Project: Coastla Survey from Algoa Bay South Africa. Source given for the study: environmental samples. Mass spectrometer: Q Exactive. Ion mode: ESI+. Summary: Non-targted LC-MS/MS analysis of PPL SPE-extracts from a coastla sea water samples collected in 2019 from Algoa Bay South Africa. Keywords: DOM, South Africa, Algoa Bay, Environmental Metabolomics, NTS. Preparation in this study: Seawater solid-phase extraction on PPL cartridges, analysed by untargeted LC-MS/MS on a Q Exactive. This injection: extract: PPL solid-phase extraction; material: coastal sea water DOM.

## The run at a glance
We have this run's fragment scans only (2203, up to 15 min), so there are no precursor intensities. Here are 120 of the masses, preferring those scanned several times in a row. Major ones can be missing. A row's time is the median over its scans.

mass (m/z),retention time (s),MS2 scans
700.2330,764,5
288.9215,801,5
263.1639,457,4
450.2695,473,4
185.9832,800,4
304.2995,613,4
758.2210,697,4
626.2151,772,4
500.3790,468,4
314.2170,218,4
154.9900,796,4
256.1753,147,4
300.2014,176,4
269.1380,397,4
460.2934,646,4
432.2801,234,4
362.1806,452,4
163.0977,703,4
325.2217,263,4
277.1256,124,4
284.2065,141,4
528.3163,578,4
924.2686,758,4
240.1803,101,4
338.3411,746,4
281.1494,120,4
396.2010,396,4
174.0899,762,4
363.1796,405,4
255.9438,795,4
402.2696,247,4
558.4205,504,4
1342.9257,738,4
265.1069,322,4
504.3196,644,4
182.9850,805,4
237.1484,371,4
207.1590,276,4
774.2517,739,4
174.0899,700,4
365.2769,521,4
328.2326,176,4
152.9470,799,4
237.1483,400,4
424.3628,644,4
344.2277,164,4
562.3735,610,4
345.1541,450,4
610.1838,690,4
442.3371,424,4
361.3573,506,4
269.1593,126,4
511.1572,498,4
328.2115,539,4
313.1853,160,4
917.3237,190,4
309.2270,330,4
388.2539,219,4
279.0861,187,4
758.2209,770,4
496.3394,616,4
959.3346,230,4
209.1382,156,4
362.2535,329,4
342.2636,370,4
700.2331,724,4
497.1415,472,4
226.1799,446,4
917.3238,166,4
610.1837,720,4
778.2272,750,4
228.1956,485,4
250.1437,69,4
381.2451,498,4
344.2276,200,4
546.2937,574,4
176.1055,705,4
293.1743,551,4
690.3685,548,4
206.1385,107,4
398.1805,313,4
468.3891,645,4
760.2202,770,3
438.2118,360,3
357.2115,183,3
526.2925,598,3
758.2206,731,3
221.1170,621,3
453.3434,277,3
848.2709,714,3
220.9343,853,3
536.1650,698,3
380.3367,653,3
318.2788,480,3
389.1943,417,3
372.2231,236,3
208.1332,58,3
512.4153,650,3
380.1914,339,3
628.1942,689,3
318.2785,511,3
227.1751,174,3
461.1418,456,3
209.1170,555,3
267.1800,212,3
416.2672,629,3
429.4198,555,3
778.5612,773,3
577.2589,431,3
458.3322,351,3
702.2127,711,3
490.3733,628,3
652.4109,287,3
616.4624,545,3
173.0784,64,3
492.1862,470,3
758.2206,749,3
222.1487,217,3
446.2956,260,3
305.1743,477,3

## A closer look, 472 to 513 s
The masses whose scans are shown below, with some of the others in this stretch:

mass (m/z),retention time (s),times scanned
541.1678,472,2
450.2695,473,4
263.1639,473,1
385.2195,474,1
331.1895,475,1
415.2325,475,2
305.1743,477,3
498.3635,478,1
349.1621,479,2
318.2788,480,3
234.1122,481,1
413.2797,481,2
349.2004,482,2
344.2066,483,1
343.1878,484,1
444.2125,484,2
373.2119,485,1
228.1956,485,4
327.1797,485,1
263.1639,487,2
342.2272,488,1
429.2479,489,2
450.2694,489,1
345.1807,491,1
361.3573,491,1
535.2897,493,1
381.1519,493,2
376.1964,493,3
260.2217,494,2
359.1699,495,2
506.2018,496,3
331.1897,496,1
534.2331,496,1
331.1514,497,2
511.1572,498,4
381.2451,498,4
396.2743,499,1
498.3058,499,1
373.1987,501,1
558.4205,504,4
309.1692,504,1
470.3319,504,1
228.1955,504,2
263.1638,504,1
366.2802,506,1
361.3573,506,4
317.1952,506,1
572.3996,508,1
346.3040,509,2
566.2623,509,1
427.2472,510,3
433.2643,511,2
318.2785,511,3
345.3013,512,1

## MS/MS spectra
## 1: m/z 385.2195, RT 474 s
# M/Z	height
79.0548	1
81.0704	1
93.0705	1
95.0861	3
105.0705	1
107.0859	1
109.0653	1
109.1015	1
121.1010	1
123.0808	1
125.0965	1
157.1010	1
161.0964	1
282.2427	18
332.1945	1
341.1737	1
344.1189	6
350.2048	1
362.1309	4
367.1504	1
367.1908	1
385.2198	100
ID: Small ions: 123.0808 C8H11O+, 121.1010 C9H13+, 109.1015 C8H13+, 107.0859 C8H11+, 105.0705 C8H9+, 95.0861 C7H11+, 93.0705 C7H9+, 79.0548 C6H7+.

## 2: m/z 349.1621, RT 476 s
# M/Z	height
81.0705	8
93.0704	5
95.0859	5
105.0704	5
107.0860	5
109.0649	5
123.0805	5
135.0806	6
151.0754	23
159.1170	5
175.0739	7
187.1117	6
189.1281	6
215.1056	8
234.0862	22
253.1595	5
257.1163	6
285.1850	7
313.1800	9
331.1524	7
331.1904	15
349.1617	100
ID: Precursor loses H2O to 331.1524. Small ions: 159.1170 C12H15+, 135.0806 C9H11O+, 123.0805 C8H11O+, 109.0649 C7H9O+, 107.0860 C8H11+, 105.0704 C8H9+, 95.0859 C7H11+, 93.0704 C7H9+, 81.0705 C6H9+.

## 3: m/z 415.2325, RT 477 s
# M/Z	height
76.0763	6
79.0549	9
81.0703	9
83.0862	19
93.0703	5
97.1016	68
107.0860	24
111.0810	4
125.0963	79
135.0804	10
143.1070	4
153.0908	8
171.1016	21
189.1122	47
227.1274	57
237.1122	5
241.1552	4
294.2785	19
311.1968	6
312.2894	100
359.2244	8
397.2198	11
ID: Likely formula C21H34O8 ([M+H]+, ion C21H35O8+).
Peak formulas, by exact mass:
  237.1122 C13H17O4+ (C8H18O4 lost)
  227.1274 C12H19O4+ (C9H16O4 lost)
  189.1122 C9H17O4+
  171.1016 C9H15O3+
  153.0908 C9H13O2+
  143.1070 C8H15O2+
  135.0804 C9H11O+
  125.0963 C8H13O+
  111.0810 C7H11O+
  107.0860 C8H11+
  97.1016 C7H13+
  93.0703 C7H9+
  83.0862 C6H11+
  81.0703 C6H9+
  79.0549 C6H7+

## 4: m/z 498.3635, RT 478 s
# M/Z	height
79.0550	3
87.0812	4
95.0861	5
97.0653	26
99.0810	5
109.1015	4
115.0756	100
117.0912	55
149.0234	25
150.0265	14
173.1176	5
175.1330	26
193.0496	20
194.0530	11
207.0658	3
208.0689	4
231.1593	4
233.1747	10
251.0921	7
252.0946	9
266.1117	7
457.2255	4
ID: Likely formula C24H48O9 ([M+NH4]+, ion C24H52NO9+). This scan alone may not settle the call.
Peak formulas, by exact mass:
  233.1747 C12H25O4+
  193.0496 C10H9O4+
  175.1330 C9H19O3+
  173.1176 C9H17O3+
  149.0234 C8H5O3+
  117.0912 C6H13O2+
  115.0756 C6H11O2+
  99.0810 C6H11O+
  97.0653 C6H9O+
  95.0861 C7H11+
  87.0812 C5H11O+

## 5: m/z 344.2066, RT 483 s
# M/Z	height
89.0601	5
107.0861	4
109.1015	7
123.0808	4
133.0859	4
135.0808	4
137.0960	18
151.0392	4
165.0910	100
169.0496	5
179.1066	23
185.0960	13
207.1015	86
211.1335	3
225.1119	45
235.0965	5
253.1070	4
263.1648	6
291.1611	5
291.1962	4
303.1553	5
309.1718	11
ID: [M+NH4]+ of C17H26O6; a weak lead is CC(=O)OC1C=C(CO)C(=O)C(OC(=O)CC(C)C)C1C(C)C or something close to it. Class: Prenol lipids.
Peak formulas, by exact mass:
  263.1648 C16H23O3+
  225.1119 C12H17O4+ (C5H13NO2 lost)
  185.0960 C13H13O+
  179.1066 C11H15O2+ (C6H15NO4 lost)
  169.0496 C8H9O4+ (C9H21NO2 lost)
  165.0910 C10H13O2+ (C7H17NO4 lost)
  151.0392 C8H7O3+
  137.0960 C9H13O+
  135.0808 C9H11O+
  109.1015 C8H13+
  89.0601 C4H9O2+
Candidates for C17H26O6 [M+NH4]+, with the chance of each:
  0.15 CC(=O)OC1C=C(CO)C(=O)C(OC(=O)CC(C)C)C1C(C)C
  0.06 CCC(C)C(=O)OC1C=C(CO)C(=O)C(OC(C)=O)C1C(C)C
  0.79 other

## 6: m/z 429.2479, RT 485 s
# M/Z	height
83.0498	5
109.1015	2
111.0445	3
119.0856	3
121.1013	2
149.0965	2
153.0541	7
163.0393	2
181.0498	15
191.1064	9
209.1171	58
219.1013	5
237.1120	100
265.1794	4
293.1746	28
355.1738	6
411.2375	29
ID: The ion is C22H37O8+.
Peak formulas, by exact mass:
  411.2375 C22H35O7+ (H2O lost)
  293.1746 C17H25O4+ (C5H12O4 lost)
  237.1120 C13H17O4+ (C9H20O4 lost)
  219.1013 C13H15O3+
  209.1171 C12H17O3+
  191.1064 C12H15O2+
  181.0498 C9H9O4+
  153.0541 C8H9O3+
  83.0498 C5H7O+

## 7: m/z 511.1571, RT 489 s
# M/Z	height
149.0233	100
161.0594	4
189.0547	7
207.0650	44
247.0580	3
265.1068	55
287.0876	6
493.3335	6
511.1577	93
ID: [M+Na]+ of C25H28O10; a weak lead is CC(O)COC(=O)c1ccc(C(=O)OCC(C)OC(=O)c2ccc(C(=O)OCC(C)O)cc2)cc1 or something close to it.
Peak formulas, by exact mass:
  511.1577 precursor
  265.1068 C14H17O5+
  207.0650 C11H11O4+
  189.0547 C11H9O3+
  161.0594 C10H9O2+
  149.0233 C8H5O3+
Candidates for C25H28O10 [M+Na]+, with the chance of each:
  0.25 CC(O)COC(=O)c1ccc(C(=O)OCC(C)OC(=O)c2ccc(C(=O)OCC(C)O)cc2)cc1
  0.06 CC(O)COC(=O)c1ccccc1C(=O)OCC(C)OC(=O)c1ccccc1C(=O)OCC(C)O (in silico)
  0.69 other

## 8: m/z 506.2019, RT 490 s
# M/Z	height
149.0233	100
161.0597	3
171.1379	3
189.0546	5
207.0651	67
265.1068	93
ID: Appears at about the same time as scan 7, and together they fit one molecule, C25H28O10, as [M+Na]+ there and [M+NH4]+ here. The ion is then C25H32NO10+.
Peak formulas, by exact mass:
  265.1068 C14H17O5+
  207.0651 C11H11O4+
  189.0546 C11H9O3+
  149.0233 C8H5O3+
Candidates for C25H28O10 [M+NH4]+, with the chance of each:
  0.06 CC(O)COC(=O)c1ccc(C(=O)OCC(C)OC(=O)c2ccc(C(=O)OCC(C)O)cc2)cc1
  0.04 CC(O)COC(=O)c1ccccc1C(=O)OCC(C)OC(=O)c1ccccc1C(=O)OCC(C)O (in silico)
  0.90 other

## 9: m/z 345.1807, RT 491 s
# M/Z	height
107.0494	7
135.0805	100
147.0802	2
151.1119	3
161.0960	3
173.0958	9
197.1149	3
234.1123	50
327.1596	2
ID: The ion is C19H25N2O4+.
Peak formulas, by exact mass:
  234.1123 C13H16NO3+ (C6H9NO lost)
  173.0958 C12H13O+ (C7H12N2O3 lost)
  135.0805 C9H11O+
  107.0494 C7H7O+

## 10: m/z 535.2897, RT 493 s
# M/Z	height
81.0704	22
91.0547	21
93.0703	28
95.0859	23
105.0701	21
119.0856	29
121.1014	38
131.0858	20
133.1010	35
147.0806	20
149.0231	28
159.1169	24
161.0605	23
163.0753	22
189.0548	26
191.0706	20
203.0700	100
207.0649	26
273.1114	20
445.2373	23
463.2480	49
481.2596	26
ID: Likely formula C29H42O9 ([M+H]+, ion C29H43O9+).
Peak formulas, by exact mass:
  481.2596 C29H37O6+ (3 H2O lost)
  463.2480 C29H35O5+
  445.2373 C29H33O4+
  207.0649 C11H11O4+
  203.0700 C12H11O3+
  191.0706 C11H11O3+
  189.0548 C11H9O3+
  163.0753 C10H11O2+
  161.0605 C10H9O2+
  159.1169 C12H15+
  149.0231 C8H5O3+
  147.0806 C10H11O+
  133.1010 C10H13+
  131.0858 C10H11+
  121.1014 C9H13+
  119.0856 C9H11+
  105.0701 C8H9+
  95.0859 C7H11+
  93.0703 C7H9+
  91.0547 C7H7+
  81.0704 C6H9+

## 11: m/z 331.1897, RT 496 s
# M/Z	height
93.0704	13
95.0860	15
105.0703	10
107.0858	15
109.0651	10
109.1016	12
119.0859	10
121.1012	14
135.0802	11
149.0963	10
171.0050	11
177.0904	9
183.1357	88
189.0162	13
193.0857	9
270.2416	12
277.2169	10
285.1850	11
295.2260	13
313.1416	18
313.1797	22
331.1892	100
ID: Best ion formula, uncertain: C20H27O4+.

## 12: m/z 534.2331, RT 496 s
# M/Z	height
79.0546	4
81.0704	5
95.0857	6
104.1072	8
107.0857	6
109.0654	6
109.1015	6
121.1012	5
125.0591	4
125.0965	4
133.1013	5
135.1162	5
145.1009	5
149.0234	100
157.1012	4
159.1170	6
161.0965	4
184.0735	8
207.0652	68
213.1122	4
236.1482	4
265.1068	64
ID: Candidate ion formulas, none certain: C27H36NO10+ 0.79. Under C27H36NO10+: assigned product ions: 265.1068 C14H17O5+, 207.0652 C11H11O4+, 159.1170 C12H15+, 149.0234 C8H5O3+, 145.1009 C11H13+, 135.1162 C10H15+, 133.1013 C10H13+, 125.0965 C8H13O+, 125.0591 C7H9O2+, 121.1012 C9H13+, 109.1015 C8H13+, 109.0654 C7H9O+, 107.0857 C8H11+, 95.0857 C7H11+, 81.0704 C6H9+, 79.0546 C6H7+.

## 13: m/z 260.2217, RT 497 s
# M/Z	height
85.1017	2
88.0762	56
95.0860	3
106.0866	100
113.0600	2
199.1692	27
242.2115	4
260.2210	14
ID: [M+H]+ of C14H29NO3, probably N,N-bis(2-hydroxyethyl)decanamide, CCCCCCCCCC(=O)N(CCO)CCO. Class: Fatty Acyls.
Peak formulas, by exact mass:
  260.2210 precursor
  199.1692 C12H23O2+ (C2H7NO lost)
  106.0866 C4H12NO2+ (C10H18O lost)
  88.0762 C4H10NO+ (C10H20O2 lost)
Candidates for C14H29NO3 [M+H]+, with the chance of each:
  0.77 N,N-bis(2-hydroxyethyl)decanamide, CCCCCCCCCC(=O)N(CCO)CCO
  0.23 other

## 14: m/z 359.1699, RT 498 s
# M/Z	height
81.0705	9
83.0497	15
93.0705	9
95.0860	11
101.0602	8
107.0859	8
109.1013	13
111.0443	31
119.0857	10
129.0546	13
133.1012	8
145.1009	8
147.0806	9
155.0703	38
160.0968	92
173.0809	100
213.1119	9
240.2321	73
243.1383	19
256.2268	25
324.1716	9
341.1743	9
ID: Best ion formula, uncertain: C17H27O8+.
Peak formulas, by exact mass:
  243.1383 C16H19O2+
  213.1119 C11H17O4+ (C6H10O4 lost)
  173.0809 C8H13O4+ (C9H14O4 lost)
  155.0703 C8H11O3+
  147.0806 C10H11O+
  145.1009 C11H13+
  133.1012 C10H13+
  129.0546 C6H9O3+
  119.0857 C9H11+
  111.0443 C6H7O2+
  109.1013 C8H13+
  107.0859 C8H11+
  101.0602 C5H9O2+
  95.0860 C7H11+
  93.0705 C7H9+
  83.0497 C5H7O+
  81.0705 C6H9+

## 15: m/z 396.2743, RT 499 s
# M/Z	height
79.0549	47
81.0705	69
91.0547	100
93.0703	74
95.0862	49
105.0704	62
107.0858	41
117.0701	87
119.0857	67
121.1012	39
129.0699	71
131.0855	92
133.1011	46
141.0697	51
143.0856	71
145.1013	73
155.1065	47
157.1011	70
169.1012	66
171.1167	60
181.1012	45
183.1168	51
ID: Likely formula C22H34O5 ([M+NH4]+, ion C22H38NO5+).
Peak formulas, by exact mass:
  183.1168 C14H15+
  181.1012 C14H13+
  171.1167 C13H15+
  169.1012 C13H13+
  157.1011 C12H13+
  155.1065 C9H15O2+
  145.1013 C11H13+
  143.0856 C11H11+
  141.0697 C11H9+
  133.1011 C10H13+
  131.0855 C10H11+
  129.0699 C10H9+
  121.1012 C9H13+
  119.0857 C9H11+
  117.0701 C9H9+
  107.0858 C8H11+
  105.0704 C8H9+
  95.0862 C7H11+
  93.0703 C7H9+
  91.0547 C7H7+
  81.0705 C6H9+
  79.0549 C6H7+

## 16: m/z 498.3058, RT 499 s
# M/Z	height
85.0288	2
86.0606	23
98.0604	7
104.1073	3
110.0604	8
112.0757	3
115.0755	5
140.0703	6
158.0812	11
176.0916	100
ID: Best ion formula, uncertain: C26H44NO8+.
Peak formulas, by exact mass:
  176.0916 C7H14NO4+
  158.0812 C7H12NO3+
  140.0703 C7H10NO2+
  115.0755 C6H11O2+
  110.0604 C6H8NO+
  98.0604 C5H8NO+
  86.0606 C4H8NO+

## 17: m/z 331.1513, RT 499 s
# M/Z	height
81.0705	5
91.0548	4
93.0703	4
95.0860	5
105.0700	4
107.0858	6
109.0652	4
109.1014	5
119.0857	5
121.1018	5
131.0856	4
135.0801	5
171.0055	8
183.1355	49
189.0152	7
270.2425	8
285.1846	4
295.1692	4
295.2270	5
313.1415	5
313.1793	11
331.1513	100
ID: Likely formula C17H24O5 ([M+Na]+, ion C17H24NaO5+). Class: Benzene and substituted derivatives.
Peak formulas, by exact mass:
  331.1513 precursor
  313.1415 C17H22NaO4+ (H2O lost)
  183.1355 C9H20NaO2+ (C8H4O3 lost)
  135.0801 C9H11O+ (C8H13NaO4 lost)
  131.0856 C10H11+
  121.1018 C9H13+
  119.0857 C9H11+
  109.1014 C8H13+
  109.0652 C7H9O+
  107.0858 C8H11+
  105.0700 C8H9+
  95.0860 C7H11+
  93.0703 C7H9+
  91.0548 C7H7+
  81.0705 C6H9+

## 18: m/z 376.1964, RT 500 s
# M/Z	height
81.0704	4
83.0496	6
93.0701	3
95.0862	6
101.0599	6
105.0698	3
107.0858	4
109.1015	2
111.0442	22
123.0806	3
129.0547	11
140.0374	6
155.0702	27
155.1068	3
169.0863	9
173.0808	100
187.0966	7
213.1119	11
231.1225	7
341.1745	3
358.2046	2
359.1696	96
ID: Likely formula C17H26O8 ([M+NH4]+, ion C17H30NO8+).
Peak formulas, by exact mass:
  231.1225 C11H19O5+ (C6H11NO3 lost)
  213.1119 C11H17O4+ (C6H13NO4 lost)
  187.0966 C9H15O4+ (C8H15NO4 lost)
  173.0808 C8H13O4+
  169.0863 C9H13O3+
  155.0702 C8H11O3+
  129.0547 C6H9O3+
  111.0442 C6H7O2+
  101.0599 C5H9O2+
  95.0862 C7H11+
  83.0496 C5H7O+

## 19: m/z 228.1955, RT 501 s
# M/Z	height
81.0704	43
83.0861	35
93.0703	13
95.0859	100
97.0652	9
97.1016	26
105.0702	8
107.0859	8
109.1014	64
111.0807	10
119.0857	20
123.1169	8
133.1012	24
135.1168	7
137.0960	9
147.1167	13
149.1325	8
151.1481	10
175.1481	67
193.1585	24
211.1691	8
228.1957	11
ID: The ion is C13H26NO2+. Class: Fatty Acyls.
Peak formulas, by exact mass:
  228.1957 precursor
  211.1691 C13H23O2+ (NH3 lost)
  193.1585 C13H21O+ (H2O + NH3 lost)
  175.1481 C13H19+ (2 H2O + NH3 lost)
  151.1481 C11H19+ (C2H7NO2 lost)
  149.1325 C11H17+
  147.1167 C11H15+
  135.1168 C10H15+
  133.1012 C10H13+
  123.1169 C9H15+ (C4H11NO2 lost)
  119.0857 C9H11+
  111.0807 C7H11O+ (C6H15NO lost)
  109.1014 C8H13+ (C5H13NO2 lost)
  107.0859 C8H11+
  105.0702 C8H9+
  97.1016 C7H13+ (C6H13NO2 lost)
  97.0652 C6H9O+ (C7H17NO lost)
  95.0859 C7H11+ (C6H15NO2 lost)
  93.0703 C7H9+
  83.0861 C6H11+ (C7H15NO2 lost)
  81.0704 C6H9+ (C7H17NO2 lost)

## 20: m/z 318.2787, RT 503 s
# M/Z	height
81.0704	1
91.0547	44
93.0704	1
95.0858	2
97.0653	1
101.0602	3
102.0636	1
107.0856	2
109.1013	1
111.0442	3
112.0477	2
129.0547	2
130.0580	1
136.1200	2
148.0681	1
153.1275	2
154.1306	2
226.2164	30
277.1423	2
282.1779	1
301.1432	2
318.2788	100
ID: Likely formula C21H36NO ([M]+, ion C21H36NO+).
Peak formulas, by exact mass:
  318.2788 precursor
  226.2164 C14H28NO+ (C7H8 lost)
  91.0547 C7H7+
Candidates for C21H36NO [M]+, with the chance of each:
  0.21 CC(=O)CCCCCCCCCC[N+](C)(C)Cc1ccccc1 (in silico)
  0.79 other

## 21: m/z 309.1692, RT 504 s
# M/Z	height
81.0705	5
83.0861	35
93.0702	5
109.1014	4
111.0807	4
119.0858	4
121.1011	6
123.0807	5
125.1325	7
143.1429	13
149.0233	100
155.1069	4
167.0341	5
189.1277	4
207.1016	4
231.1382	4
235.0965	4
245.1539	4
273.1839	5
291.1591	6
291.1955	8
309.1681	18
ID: The ion is C17H25O5+.
Peak formulas, by exact mass:
  309.1681 precursor
  291.1591 C17H23O4+ (H2O lost)
  231.1382 C15H19O2+ (C2H6O3 lost)
  207.1016 C12H15O3+ (C5H10O2 lost)
  167.0341 C8H7O4+ (C9H18O lost)
  155.1069 C9H15O2+ (C8H10O3 lost)
  149.0233 C8H5O3+ (C9H20O2 lost)
  143.1429 C9H19O+ (C8H6O4 lost)
  125.1325 C9H17+ (C8H8O5 lost)
  123.0807 C8H11O+ (C9H14O4 lost)
  121.1011 C9H13+ (C8H12O5 lost)
  119.0858 C9H11+ (C8H14O5 lost)
  111.0807 C7H11O+ (C10H14O4 lost)
  109.1014 C8H13+
  93.0702 C7H9+
  83.0861 C6H11+
  81.0705 C6H9+

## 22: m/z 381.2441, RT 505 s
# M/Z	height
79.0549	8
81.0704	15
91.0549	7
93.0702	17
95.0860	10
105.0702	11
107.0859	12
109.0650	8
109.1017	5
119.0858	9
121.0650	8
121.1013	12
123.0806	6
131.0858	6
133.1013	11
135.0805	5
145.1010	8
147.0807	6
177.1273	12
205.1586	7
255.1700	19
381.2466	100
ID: Small ions: 145.1010 C11H13+, 135.0805 C9H11O+, 133.1013 C10H13+, 131.0858 C10H11+, 123.0806 C8H11O+, 121.1013 C9H13+, 121.0650 C8H9O+, 119.0858 C9H11+, 109.1017 C8H13+, 109.0650 C7H9O+, 107.0859 C8H11+, 105.0702 C8H9+, 95.0860 C7H11+, 93.0702 C7H9+, 91.0549 C7H7+, 81.0704 C6H9+.

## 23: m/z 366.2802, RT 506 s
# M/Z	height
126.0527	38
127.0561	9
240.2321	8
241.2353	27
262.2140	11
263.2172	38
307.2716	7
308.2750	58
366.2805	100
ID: Best ion formula, uncertain: C19H38N2NaO3+. The selected precursor is its M+1 isotope peak.

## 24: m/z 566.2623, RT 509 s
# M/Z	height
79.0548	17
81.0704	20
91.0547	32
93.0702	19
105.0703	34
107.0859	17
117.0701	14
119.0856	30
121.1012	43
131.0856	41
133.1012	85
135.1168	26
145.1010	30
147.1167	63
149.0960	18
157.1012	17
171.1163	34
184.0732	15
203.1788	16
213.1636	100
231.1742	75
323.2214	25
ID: Tentatively the lipid SQMG 16:4 (C25H40O11S, [M+NH4]+).
Peak formulas, by exact mass:
  231.1742 C16H23O+
  213.1636 C16H21+
  171.1163 C13H15+
  157.1012 C12H13+
  149.0960 C10H13O+
  147.1167 C11H15+
  145.1010 C11H13+
  135.1168 C10H15+
  133.1012 C10H13+
  131.0856 C10H11+
  121.1012 C9H13+
  119.0856 C9H11+
  117.0701 C9H9+
  107.0859 C8H11+
  105.0703 C8H9+
  93.0702 C7H9+
  91.0547 C7H7+
  81.0704 C6H9+
  79.0548 C6H7+

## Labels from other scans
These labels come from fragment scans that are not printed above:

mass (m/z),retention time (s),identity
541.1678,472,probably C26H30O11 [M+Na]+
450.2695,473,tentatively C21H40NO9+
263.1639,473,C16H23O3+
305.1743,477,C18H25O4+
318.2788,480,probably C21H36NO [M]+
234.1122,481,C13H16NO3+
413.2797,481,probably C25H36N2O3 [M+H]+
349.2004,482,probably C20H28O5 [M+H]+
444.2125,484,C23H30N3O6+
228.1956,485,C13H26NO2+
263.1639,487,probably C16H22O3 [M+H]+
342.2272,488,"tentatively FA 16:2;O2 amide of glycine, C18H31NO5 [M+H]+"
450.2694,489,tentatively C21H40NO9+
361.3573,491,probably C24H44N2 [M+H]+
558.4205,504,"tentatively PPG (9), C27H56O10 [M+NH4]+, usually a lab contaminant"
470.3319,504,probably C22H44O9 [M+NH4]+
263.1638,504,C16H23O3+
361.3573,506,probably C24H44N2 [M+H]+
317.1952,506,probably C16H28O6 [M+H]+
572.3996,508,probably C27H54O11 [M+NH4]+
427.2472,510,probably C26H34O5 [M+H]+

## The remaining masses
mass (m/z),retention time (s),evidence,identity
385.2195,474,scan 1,no label
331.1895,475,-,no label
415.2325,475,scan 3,probably C21H34O8 [M+H]+
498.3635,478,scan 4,probably C24H48O9 [M+NH4]+
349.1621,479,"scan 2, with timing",probably [M+Na]+ of the molecule that gives 344.2066 (tentatively CC(=O)OC1C=C(CO)C(=O)C(OC(=O)CC(C)C)C1C(C)C or an isomer)
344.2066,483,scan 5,"tentatively CC(=O)OC1C=C(CO)C(=O)C(OC(=O)CC(C)C)C1C(C)C or an isomer, C17H26O6 [M+NH4]+"
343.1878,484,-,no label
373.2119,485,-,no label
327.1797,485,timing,probably [M+H]+ of the molecule that gives 344.2066 (tentatively CC(=O)OC1C=C(CO)C(=O)C(OC(=O)CC(C)C)C1C(C)C or an isomer)
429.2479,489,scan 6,C22H37O8+
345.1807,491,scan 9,C19H25N2O4+
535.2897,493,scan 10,probably C29H42O9 [M+H]+
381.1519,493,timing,probably [M+Na]+ of the molecule that gives 376.1964 (C17H26O8)
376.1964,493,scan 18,probably C17H26O8 [M+NH4]+
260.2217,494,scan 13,"likely N,N-bis(2-hydroxyethyl)decanamide, C14H29NO3 [M+H]+, usually a lab contaminant"
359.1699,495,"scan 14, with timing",probably [M+H]+ of the molecule that gives 376.1964 (C17H26O8)
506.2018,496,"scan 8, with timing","probably [M+NH4]+ of the molecule that gives 511.1572 (C25H28O10), usually a lab contaminant"
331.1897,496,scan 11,tentatively C20H27O4+
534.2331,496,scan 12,no label
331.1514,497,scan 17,probably C17H24O5 [M+Na]+
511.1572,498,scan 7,"tentatively CC(O)COC(=O)c1ccc(C(=O)OCC(C)OC(=O)c2ccc(C(=O)OCC(C)O)cc2)cc1 or an isomer, C25H28O10 [M+Na]+, usually a lab contaminant"
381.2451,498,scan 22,no label
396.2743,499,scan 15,probably C22H34O5 [M+NH4]+
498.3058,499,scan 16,tentatively C26H44NO8+
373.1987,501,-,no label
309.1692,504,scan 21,C17H25O5+
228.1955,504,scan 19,C13H26NO2+
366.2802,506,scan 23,perhaps an isotope peak of C19H38N2NaO3+
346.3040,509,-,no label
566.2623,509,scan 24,"tentatively SQMG 16:4, C25H40O11S [M+NH4]+"
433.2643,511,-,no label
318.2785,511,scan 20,probably C21H36NO [M]+
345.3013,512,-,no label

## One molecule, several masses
- At 483 s, 3 masses probably come from one molecule, tentatively CC(=O)OC1C=C(CO)C(=O)C(OC(=O)CC(C)C)C1C(C)C or an isomer (C17H26O6): 344.2066 [M+NH4]+, 327.1797 [M+H]+ and 349.1621 [M+Na]+.
- At 493 s, 3 masses probably come from one molecule, C17H26O8: 376.1964 [M+NH4]+, 359.1699 [M+H]+ and 381.1519 [M+Na]+.
- At 498 s, 2 masses probably come from one molecule, tentatively CC(O)COC(=O)c1ccc(C(=O)OCC(C)OC(=O)c2ccc(C(=O)OCC(C)O)cc2)cc1 or an isomer (C25H28O10), usually a lab contaminant: 511.1572 [M+Na]+ and 506.2018 [M+NH4]+.